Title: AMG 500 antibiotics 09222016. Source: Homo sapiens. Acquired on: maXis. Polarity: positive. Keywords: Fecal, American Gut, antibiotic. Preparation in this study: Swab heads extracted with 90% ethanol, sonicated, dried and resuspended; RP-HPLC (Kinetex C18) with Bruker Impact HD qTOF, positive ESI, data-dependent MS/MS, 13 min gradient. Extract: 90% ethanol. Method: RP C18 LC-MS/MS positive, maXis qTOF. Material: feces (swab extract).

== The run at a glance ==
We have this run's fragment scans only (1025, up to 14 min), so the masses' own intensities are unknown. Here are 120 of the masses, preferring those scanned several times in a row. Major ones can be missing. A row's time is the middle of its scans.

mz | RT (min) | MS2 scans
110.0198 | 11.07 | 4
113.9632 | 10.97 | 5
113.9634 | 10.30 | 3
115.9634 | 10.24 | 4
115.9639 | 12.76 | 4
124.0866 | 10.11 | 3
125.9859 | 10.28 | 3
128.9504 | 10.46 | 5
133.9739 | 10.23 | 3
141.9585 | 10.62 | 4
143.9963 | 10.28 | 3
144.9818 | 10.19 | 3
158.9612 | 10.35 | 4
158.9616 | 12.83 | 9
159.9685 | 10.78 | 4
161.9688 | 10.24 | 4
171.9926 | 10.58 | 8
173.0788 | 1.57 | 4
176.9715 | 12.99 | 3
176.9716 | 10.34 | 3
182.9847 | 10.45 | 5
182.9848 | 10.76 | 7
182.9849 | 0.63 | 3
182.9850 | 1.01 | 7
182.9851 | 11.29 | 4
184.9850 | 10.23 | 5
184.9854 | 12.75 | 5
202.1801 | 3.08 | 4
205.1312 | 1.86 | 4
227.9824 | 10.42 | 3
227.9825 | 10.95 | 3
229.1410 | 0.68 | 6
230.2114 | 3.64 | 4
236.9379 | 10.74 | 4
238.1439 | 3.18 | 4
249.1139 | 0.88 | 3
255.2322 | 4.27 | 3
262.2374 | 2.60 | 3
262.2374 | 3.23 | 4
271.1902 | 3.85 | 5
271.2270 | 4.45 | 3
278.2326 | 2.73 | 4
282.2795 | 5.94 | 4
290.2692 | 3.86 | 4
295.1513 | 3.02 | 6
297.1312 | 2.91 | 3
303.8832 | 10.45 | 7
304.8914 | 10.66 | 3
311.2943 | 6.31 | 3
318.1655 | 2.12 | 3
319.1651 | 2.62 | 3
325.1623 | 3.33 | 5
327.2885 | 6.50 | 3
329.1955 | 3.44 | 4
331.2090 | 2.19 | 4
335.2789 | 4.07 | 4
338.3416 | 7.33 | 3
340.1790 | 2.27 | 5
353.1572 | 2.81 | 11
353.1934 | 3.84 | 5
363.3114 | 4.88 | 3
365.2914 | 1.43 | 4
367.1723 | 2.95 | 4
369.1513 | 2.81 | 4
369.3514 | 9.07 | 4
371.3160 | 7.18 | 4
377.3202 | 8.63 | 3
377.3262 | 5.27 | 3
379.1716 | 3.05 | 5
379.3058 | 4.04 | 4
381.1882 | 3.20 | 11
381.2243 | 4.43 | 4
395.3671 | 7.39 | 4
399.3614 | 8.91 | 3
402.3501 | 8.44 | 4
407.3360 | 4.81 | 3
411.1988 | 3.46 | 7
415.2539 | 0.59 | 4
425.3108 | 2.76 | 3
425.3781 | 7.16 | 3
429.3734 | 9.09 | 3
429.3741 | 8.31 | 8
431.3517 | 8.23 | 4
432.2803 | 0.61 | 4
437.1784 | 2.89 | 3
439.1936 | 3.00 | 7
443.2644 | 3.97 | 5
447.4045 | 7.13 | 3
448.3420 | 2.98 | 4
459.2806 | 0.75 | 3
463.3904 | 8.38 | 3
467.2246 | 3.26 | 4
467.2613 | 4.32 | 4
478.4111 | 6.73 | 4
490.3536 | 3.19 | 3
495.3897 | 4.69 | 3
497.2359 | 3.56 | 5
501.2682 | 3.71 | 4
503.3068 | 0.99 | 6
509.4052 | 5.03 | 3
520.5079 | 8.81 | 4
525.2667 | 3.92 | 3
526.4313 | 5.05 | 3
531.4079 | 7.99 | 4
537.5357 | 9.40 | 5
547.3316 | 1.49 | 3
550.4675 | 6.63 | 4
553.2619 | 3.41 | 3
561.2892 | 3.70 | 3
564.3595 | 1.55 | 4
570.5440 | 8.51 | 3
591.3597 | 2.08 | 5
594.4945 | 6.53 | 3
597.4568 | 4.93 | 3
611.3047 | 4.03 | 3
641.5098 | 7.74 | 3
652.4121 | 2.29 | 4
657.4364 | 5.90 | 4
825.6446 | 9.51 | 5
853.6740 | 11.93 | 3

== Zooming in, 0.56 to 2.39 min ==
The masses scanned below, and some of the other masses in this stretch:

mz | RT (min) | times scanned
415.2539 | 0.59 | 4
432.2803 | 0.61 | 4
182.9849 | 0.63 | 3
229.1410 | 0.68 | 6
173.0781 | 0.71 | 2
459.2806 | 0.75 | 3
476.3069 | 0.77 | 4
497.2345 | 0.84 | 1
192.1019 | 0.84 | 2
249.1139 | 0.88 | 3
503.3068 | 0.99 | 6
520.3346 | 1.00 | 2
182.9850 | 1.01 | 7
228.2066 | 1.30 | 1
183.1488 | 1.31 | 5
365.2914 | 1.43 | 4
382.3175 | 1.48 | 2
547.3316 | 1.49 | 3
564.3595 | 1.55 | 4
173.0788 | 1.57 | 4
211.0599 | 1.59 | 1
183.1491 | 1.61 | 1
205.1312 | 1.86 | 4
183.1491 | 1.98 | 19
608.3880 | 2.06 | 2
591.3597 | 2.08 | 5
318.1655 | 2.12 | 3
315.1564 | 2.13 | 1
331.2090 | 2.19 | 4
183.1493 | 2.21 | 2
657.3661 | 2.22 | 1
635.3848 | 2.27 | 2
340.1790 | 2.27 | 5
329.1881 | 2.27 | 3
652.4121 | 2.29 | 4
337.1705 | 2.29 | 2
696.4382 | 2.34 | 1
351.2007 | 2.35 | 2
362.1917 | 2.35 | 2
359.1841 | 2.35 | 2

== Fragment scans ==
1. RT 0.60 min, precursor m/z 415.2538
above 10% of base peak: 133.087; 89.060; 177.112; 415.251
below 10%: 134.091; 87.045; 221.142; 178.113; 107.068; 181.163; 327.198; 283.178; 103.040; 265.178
Level 3: C18H38O10 | [M+H]+ | Nonaethylene glycol or isomer | OCCOCCOCCOCCOCCOCCOCCOCCOCCO.
Peaks: 415.251 = C18H39O10+ precursor; 177.112 = C8H17O4+; 133.087 = C6H13O3+; 89.060 = C4H9O2+; 87.045 = C4H7O2+

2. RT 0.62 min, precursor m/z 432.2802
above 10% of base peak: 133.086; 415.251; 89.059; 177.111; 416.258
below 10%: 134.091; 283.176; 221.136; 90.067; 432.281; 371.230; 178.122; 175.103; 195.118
Elutes with scan 1, and the two masses fit one molecule, C18H38O10, as [M+H]+ there and [M+NH4]+ here. [M+NH4]+ of C18H38O10, probably Nonaethylene glycol, OCCOCCOCCOCCOCCOCCOCCOCCOCCO. (p = 0.84).
Candidates for C18H38O10 [M+NH4]+, with the chance of each: Nonaethylene glycol, OCCOCCOCCOCCOCCOCCOCCOCCOCCO: 0.84; none of these: 0.16
Peaks: 432.281 = C18H42NO10+ precursor; 415.251 = C18H39O10+; 178.122 = C11H16NO+; 177.111 = C8H17O4+ (piece *CCOCCOCCOCCO); 133.086 = C6H13O3+ (piece *CCOCCOCCO); 89.059 = C4H9O2+ (piece *CCOCCO)

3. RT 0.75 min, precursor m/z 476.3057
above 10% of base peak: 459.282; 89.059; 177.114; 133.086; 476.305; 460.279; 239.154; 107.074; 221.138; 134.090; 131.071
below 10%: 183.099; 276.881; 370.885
Best ion formula, uncertain: C20H46NO11+. (p = 0.75).
Peaks: 476.305 = C20H46NO11+ precursor; 459.282 = C20H43O11+; 221.138 = C10H21O5+; 177.114 = C11H15NO+•; 133.086 = C6H13O3+; 131.071 = C6H11O3+; 89.059 = C4H9O2+

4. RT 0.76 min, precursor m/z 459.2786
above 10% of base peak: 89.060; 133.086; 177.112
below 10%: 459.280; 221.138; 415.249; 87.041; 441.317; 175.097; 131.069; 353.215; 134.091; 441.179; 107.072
Formula C20H42O11, ion [M+H]+. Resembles decaethylene glycol (OCCOCCOCCOCCOCCOCCOCCOCCOCCOCCO) but not peak for peak; possibly an isomer.
Peaks: 459.280 = C20H43O11+ precursor; 353.215 = C16H33O8+; 221.138 = C10H21O5+; 177.112 = C8H17O4+; 175.097 = C8H15O4+; 133.086 = C6H13O3+; 131.069 = C6H11O3+; 89.060 = C4H9O2+

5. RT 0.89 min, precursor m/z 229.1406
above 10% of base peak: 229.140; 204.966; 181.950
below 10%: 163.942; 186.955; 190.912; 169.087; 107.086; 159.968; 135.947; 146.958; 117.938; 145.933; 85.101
Low-mass fragments fit 85.101 C6H13+.

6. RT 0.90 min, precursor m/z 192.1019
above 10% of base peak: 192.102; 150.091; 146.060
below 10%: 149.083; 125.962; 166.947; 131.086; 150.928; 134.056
Ion formula C11H14NO2+; adduct and structure open. (p = 0.93).
Peaks: 192.102 = C11H14NO2+ precursor; 150.091 = C9H12NO+; 149.083 = C9H11NO+•; 146.060 = C9H8NO+; 131.086 = C10H11+

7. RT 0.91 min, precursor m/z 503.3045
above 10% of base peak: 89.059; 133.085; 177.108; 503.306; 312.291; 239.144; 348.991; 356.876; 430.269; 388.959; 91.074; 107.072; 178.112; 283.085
[M+H]+ of C22H46O12, probably undecaethylene glycol, OCCOCCOCCOCCOCCOCCOCCOCCOCCOCCOCCO.

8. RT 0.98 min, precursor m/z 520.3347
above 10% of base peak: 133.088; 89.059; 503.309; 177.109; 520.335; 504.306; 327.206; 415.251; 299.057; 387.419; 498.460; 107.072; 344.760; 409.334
Elutes with scan 7, and together they fit one molecule, C22H46O12, as [M+H]+ there and [M+NH4]+ here. So this ion is probably C22H50NO12+.

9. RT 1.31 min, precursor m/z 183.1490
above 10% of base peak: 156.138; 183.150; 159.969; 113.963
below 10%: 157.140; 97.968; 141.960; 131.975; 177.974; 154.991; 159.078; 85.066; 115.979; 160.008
Likely formula C10H18N2O ([M+H]+, ion C10H19N2O+). (p = 0.91).
Peaks: 183.150 = C10H19N2O+ precursor; 156.138 = C9H18NO+

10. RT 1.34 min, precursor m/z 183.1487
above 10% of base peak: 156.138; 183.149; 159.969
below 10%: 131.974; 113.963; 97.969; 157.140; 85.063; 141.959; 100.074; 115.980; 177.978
Likely formula C10H18N2O ([M+H]+, ion C10H19N2O+). (p = 0.92).
Peaks: 183.149 = C10H19N2O+ precursor; 156.138 = C9H18NO+

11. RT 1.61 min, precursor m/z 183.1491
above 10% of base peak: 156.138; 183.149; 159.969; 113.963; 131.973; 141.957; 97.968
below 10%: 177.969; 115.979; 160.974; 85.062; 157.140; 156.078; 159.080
Likely formula C10H18N2O ([M+H]+, ion C10H19N2O+). (p = 0.92).
Peaks: 183.149 = C10H19N2O+ precursor; 156.138 = C9H18NO+

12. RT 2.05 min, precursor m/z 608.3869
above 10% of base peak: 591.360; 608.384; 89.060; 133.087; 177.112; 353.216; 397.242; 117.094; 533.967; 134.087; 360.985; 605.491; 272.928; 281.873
[M+NH4]+ of C26H54O14, probably HO-PEG13-OH, OCCOCCOCCOCCOCCOCCOCCOCCOCCOCCOCCOCCOCCO.

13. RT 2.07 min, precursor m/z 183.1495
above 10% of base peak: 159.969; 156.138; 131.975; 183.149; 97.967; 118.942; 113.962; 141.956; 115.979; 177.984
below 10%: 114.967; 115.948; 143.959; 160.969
Likely formula C10H18N2O ([M+H]+, ion C10H19N2O+). Much of the strong signal is not assigned to this ion.

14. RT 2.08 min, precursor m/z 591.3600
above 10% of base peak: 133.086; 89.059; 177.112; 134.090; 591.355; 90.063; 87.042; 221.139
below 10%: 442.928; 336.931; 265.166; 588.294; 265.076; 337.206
Appears at about the same time as scan 12, and together they fit one molecule, C26H54O14, as [M+NH4]+ there and [M+H]+ here. [M+H]+ of C26H54O14, probably HO-PEG13-OH, OCCOCCOCCOCCOCCOCCOCCOCCOCCOCCOCCOCCOCCO. A better scan would help confirm this. (p = 0.79).
Candidates for C26H54O14 [M+H]+, with the chance of each: HO-PEG13-OH, OCCOCCOCCOCCOCCOCCOCCOCCOCCOCCOCCOCCOCCO: 0.79; none of these: 0.21
Peaks: 591.355 = C26H55O14+ precursor; 177.112 = C8H17O4+ (piece *CCOCCOCCOCCO); 133.086 = C6H13O3+ (piece *CCOCCOCCO); 89.059 = C4H9O2+ (piece *CCOCCO)

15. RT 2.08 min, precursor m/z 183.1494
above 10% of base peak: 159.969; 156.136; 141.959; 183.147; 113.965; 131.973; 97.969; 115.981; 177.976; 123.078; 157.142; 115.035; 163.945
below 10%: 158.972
Unknown.

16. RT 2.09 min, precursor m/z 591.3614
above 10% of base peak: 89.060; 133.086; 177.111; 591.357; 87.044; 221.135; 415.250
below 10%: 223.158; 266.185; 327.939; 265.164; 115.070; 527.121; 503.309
Appears at about the same time as scan 12, and together they fit one molecule, C26H54O14, as [M+NH4]+ there and [M+H]+ here. [M+H]+ of C26H54O14, probably HO-PEG13-OH, OCCOCCOCCOCCOCCOCCOCCOCCOCCOCCOCCOCCOCCO. A better scan would help confirm this. (p = 0.78).
Candidates for C26H54O14 [M+H]+, with the chance of each: HO-PEG13-OH, OCCOCCOCCOCCOCCOCCOCCOCCOCCOCCOCCOCCOCCO: 0.78; none of these: 0.22
Peaks: 591.357 = C26H55O14+ precursor; 265.164 = C12H25O6+ (piece *CCOCCOCCOCCOCCOCCO); 177.111 = C8H17O4+ (piece *CCOCCOCCOCCO); 133.086 = C6H13O3+ (piece *CCOCCOCCO); 89.060 = C4H9O2+ (piece *CCOCCO); 87.044 = C4H7O2+

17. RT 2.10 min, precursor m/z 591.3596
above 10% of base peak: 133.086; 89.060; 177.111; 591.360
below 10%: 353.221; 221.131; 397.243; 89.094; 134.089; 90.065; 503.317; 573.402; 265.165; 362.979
Comes out with scan 12, and together they fit one molecule, C26H54O14, as [M+NH4]+ there and [M+H]+ here. Level 3: C26H54O14 | [M+H]+ | HO-PEG13-OH or isomer | O(CCOCCOCCOCCOCCO)CCOCCOCCOCCOCCOCCOCCOCCO.
Peaks: 591.360 = C26H55O14+ precursor; 265.165 = C12H25O6+; 177.111 = C8H17O4+; 133.086 = C6H13O3+; 89.060 = C4H9O2+

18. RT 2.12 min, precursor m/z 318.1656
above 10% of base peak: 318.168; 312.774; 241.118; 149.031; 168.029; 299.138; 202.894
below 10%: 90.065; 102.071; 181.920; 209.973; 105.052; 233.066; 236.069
Best ion formula, uncertain: C16H25NNaO4+. This ion alone may not settle the call.

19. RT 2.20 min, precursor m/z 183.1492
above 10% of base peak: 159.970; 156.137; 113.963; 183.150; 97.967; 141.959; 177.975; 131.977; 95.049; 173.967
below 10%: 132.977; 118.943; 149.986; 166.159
Likely formula C10H18N2O ([M+H]+, ion C10H19N2O+). Much of the strong signal is not assigned to this ion.

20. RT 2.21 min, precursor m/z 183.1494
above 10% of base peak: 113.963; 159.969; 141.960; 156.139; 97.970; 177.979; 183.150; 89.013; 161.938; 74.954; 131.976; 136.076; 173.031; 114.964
Likely inorganic or metal-containing ion. (p = 0.80)

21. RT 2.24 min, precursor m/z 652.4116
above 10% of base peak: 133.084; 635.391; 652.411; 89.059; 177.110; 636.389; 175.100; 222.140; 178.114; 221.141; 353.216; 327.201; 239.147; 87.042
Ion formula C28H62NO15+; adduct and structure open.

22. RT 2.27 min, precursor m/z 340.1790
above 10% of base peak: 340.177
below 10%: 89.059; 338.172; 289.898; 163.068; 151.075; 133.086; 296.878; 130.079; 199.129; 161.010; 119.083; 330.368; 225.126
Low-mass fragments fit 133.086 C6H13O3+, 89.059 C4H9O2+. Often a marker: 133.086 (polyethylene glycol unit), 89.059 (polyethylene glycol unit); isomers are possible.

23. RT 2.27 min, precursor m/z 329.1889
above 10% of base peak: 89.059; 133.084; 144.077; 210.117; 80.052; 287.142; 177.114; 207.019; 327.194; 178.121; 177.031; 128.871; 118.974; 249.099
Precursor loses C3H6 to 287.142. Low-mass fragments fit 89.059 C4H9O2+. Often a marker: 89.059 (polyethylene glycol unit); isomers are possible.

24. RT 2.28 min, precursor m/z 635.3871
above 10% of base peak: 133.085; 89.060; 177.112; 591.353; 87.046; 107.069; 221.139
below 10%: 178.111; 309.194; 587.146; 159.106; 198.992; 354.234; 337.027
[M+H]+ of C28H58O15, probably HO-PEG14-OH, OCCOCCOCCOCCOCCOCCOCCOCCOCCOCCOCCOCCOCCOCCO. (p = 0.83).
Candidates for C28H58O15 [M+H]+, with the chance of each: HO-PEG14-OH, OCCOCCOCCOCCOCCOCCOCCOCCOCCOCCOCCOCCOCCOCCO: 0.83; none of these: 0.17
Peaks: 221.139 = C10H21O5+ (piece *CCOCCOCCOCCOCCO); 177.112 = C8H17O4+ (piece *CCOCCOCCOCCO); 133.085 = C6H13O3+ (piece *CCOCCOCCO); 89.060 = C4H9O2+ (piece *CCOCCO)

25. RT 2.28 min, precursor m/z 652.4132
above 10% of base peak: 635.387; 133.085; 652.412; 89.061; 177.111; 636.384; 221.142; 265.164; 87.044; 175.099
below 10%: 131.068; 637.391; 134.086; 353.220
Elutes with scan 24, and the two masses fit one molecule, C28H58O15, as [M+H]+ there and [M+NH4]+ here. [M+NH4]+ of C28H58O15, probably HO-PEG14-OH, OCCOCCOCCOCCOCCOCCOCCOCCOCCOCCOCCOCCOCCOCCO. (p = 0.83).
Candidates for C28H58O15 [M+NH4]+, with the chance of each: HO-PEG14-OH, OCCOCCOCCOCCOCCOCCOCCOCCOCCOCCOCCOCCOCCOCCO: 0.83; none of these: 0.17
Peaks: 652.412 = C28H62NO15+ precursor; 635.387 = C28H59O15+; 265.164 = C12H25O6+ (piece *CCOCCOCCOCCOCCOCCO); 177.111 = C8H17O4+ (piece *CCOCCOCCOCCO); 175.099 = C11H13NO+•; 133.085 = C6H13O3+ (piece *CCOCCOCCO); 87.044 = C4H7O2+

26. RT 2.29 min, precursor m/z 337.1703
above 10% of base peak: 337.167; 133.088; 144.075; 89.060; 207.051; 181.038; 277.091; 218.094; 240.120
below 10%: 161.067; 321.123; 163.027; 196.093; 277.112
Low-mass fragments fit 144.075 C5H10N3O2+, 89.060 C4H9O2+. Often a marker: 89.060 (polyethylene glycol unit); isomers are possible.

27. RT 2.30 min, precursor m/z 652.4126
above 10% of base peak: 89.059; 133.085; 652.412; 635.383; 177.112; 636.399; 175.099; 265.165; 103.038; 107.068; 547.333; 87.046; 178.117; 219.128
Appears at about the same time as scan 24, and together they fit one molecule, C28H58O15, as [M+H]+ there and [M+NH4]+ here. [M+NH4]+ of C28H58O15, probably HO-PEG14-OH, OCCOCCOCCOCCOCCOCCOCCOCCOCCOCCOCCOCCOCCOCCO. (p = 0.80).
Candidates for C28H58O15 [M+NH4]+, with the chance of each: HO-PEG14-OH, OCCOCCOCCOCCOCCOCCOCCOCCOCCOCCOCCOCCOCCOCCO: 0.80; none of these: 0.20
Peaks: 652.412 = C28H62NO15+ precursor; 635.383 = C28H59O15+; 547.333 = C24H51O13+ (piece *OCCOCCOCCOCCOCCOCCOCCOCCOCCOCCOCCOCCO); 265.165 = C12H25O6+ (piece *CCOCCOCCOCCOCCOCCO); 177.112 = C8H17O4+ (piece *CCOCCOCCOCCO); 175.099 = C11H13NO+•; 133.085 = C6H13O3+ (piece *CCOCCOCCO); 103.038 = C4H7O3+; 89.059 = C4H9O2+ (piece *CCOCCO)

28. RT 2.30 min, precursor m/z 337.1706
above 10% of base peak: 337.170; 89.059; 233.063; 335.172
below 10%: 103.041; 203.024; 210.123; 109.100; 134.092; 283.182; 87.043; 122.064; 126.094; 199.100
Precursor loses C8H13NO5 to 134.092. Low-mass fragments fit 89.059 C4H9O2+, 87.043 C4H7O2+. Often a marker: 89.059 (polyethylene glycol unit); isomers are possible.

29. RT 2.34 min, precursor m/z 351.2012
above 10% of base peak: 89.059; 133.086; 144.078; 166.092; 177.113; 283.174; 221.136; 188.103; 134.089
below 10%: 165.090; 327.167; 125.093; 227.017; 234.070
Best ion formula, uncertain: C16H31O8+. A better scan would help confirm this. (p = 0.81).
Peaks: 283.174 = C12H27O7+; 177.113 = C8H17O4+; 165.090 = C10H13O2+; 133.086 = C6H13O3+; 89.059 = C4H9O2+

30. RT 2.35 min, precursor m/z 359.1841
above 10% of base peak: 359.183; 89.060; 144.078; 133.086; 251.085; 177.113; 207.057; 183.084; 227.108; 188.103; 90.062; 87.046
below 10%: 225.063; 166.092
Best ion formula, uncertain: C21H27O5+. (p = 0.84).
Candidates for C21H26O5 [M+H]+, with the chance of each: 2,2-diphenyl-1,3,6,9,12-pentaoxacyclotetradecane, c1ccc(C2(c3ccccc3)OCCOCCOCCOCCO2)cc1: 0.31; none of these: 0.69

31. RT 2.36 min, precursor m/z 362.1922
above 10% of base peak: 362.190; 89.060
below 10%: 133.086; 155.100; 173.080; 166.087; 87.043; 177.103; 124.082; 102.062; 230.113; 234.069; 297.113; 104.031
Low-mass fragments fit 133.086 C6H13O3+, 89.060 C4H9O2+. Often a marker: 133.086 (polyethylene glycol unit), 89.060 (polyethylene glycol unit); isomers are possible.

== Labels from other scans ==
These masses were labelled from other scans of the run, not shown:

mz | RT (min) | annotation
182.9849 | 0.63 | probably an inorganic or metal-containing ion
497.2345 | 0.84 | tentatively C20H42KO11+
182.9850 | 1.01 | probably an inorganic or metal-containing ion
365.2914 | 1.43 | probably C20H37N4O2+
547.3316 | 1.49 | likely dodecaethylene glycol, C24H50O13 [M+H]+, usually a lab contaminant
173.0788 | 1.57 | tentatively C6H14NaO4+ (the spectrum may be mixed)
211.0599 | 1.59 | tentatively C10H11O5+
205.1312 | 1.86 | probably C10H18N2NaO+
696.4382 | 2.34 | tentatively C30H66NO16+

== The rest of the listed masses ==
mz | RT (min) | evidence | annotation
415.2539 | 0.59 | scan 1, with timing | probably [M+H]+ of the molecule that gives 432.2803 (likely Nonaethylene glycol), usually a lab contaminant
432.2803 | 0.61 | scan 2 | likely Nonaethylene glycol, C18H38O10 [M+NH4]+, usually a lab contaminant
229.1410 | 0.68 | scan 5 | unlabelled
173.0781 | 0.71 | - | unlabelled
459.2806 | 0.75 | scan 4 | tentatively decaethylene glycol or an isomer, C20H42O11 [M+H]+, usually a lab contaminant
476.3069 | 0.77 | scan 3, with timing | probably [M+NH4]+ of the molecule that gives 459.2806 (tentatively decaethylene glycol or an isomer), usually a lab contaminant
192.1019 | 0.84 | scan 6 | C11H14NO2+
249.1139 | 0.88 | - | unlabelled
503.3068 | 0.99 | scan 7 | likely undecaethylene glycol, C22H46O12 [M+H]+, usually a lab contaminant
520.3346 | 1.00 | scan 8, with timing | probably [M+NH4]+ of the molecule that gives 503.3068 (likely undecaethylene glycol), usually a lab contaminant
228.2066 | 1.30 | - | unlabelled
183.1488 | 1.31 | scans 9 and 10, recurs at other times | probably C10H18N2O [M+H]+ (perhaps background, or a peak's tail)
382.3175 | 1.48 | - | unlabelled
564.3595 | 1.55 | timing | probably [M+NH4]+ of the molecule that gives 547.3316 (likely dodecaethylene glycol), usually a lab contaminant
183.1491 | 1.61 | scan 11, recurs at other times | probably C10H18N2O [M+H]+ (perhaps background, or a peak's tail)
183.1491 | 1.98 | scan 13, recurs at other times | probably C10H18N2O [M+H]+ (the spectrum may be mixed) (perhaps background, or a peak's tail)
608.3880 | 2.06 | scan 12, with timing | probably [M+NH4]+ of the molecule that gives 591.3597 (likely HO-PEG13-OH), usually a lab contaminant
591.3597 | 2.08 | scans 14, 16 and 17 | likely HO-PEG13-OH, C26H54O14 [M+H]+, usually a lab contaminant
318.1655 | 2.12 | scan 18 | tentatively C16H25NNaO4+, in a PEG-type series, so probably a contaminant
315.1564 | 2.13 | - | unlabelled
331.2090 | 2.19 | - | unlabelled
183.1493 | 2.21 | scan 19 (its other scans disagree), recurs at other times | probably C10H18N2O [M+H]+ (the spectrum may be mixed) (perhaps background, or a peak's tail)
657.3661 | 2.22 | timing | probably [M+Na]+ of the molecule that gives 635.3848 (likely HO-PEG14-OH), usually a lab contaminant
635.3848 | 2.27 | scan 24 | likely HO-PEG14-OH, C28H58O15 [M+H]+, usually a lab contaminant
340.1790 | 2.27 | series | probably an ethoxylated polymer, one of a series 44.026 Da apart in neutral mass
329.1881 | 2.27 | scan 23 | unlabelled
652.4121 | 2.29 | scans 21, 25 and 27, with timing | probably [M+NH4]+ of the molecule that gives 635.3848 (likely HO-PEG14-OH), usually a lab contaminant
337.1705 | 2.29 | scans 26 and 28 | unlabelled
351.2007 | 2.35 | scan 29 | tentatively C16H31O8+
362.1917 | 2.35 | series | probably an ethoxylated polymer, one of a series 44.026 Da apart in neutral mass
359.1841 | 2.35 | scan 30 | tentatively C21H27O5+

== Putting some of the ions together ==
- At 0.61 min, 2 masses probably come from one molecule, likely Nonaethylene glycol (C18H38O10), usually a lab contaminant: 432.2803 [M+NH4]+ and 415.2539 [M+H]+.
- At 0.75 min, 2 masses probably come from one molecule, tentatively decaethylene glycol or an isomer (C20H42O11), usually a lab contaminant: 459.2806 [M+H]+ and 476.3069 [M+NH4]+.
- At 0.99 min, 2 masses probably come from one molecule, likely undecaethylene glycol (C22H46O12), usually a lab contaminant: 503.3068 [M+H]+ and 520.3346 [M+NH4]+.
- At 1.49 min, 2 masses probably come from one molecule, likely dodecaethylene glycol (C24H50O13), usually a lab contaminant: 547.3316 [M+H]+ and 564.3595 [M+NH4]+.
- At 2.08 min, 2 masses probably come from one molecule, likely HO-PEG13-OH (C26H54O14), usually a lab contaminant: 591.3597 [M+H]+ and 608.3880 [M+NH4]+.
- At 2.27 min, 3 masses probably come from one molecule, likely HO-PEG14-OH (C28H58O15), usually a lab contaminant: 635.3848 [M+H]+, 657.3661 [M+Na]+ and 652.4121 [M+NH4]+.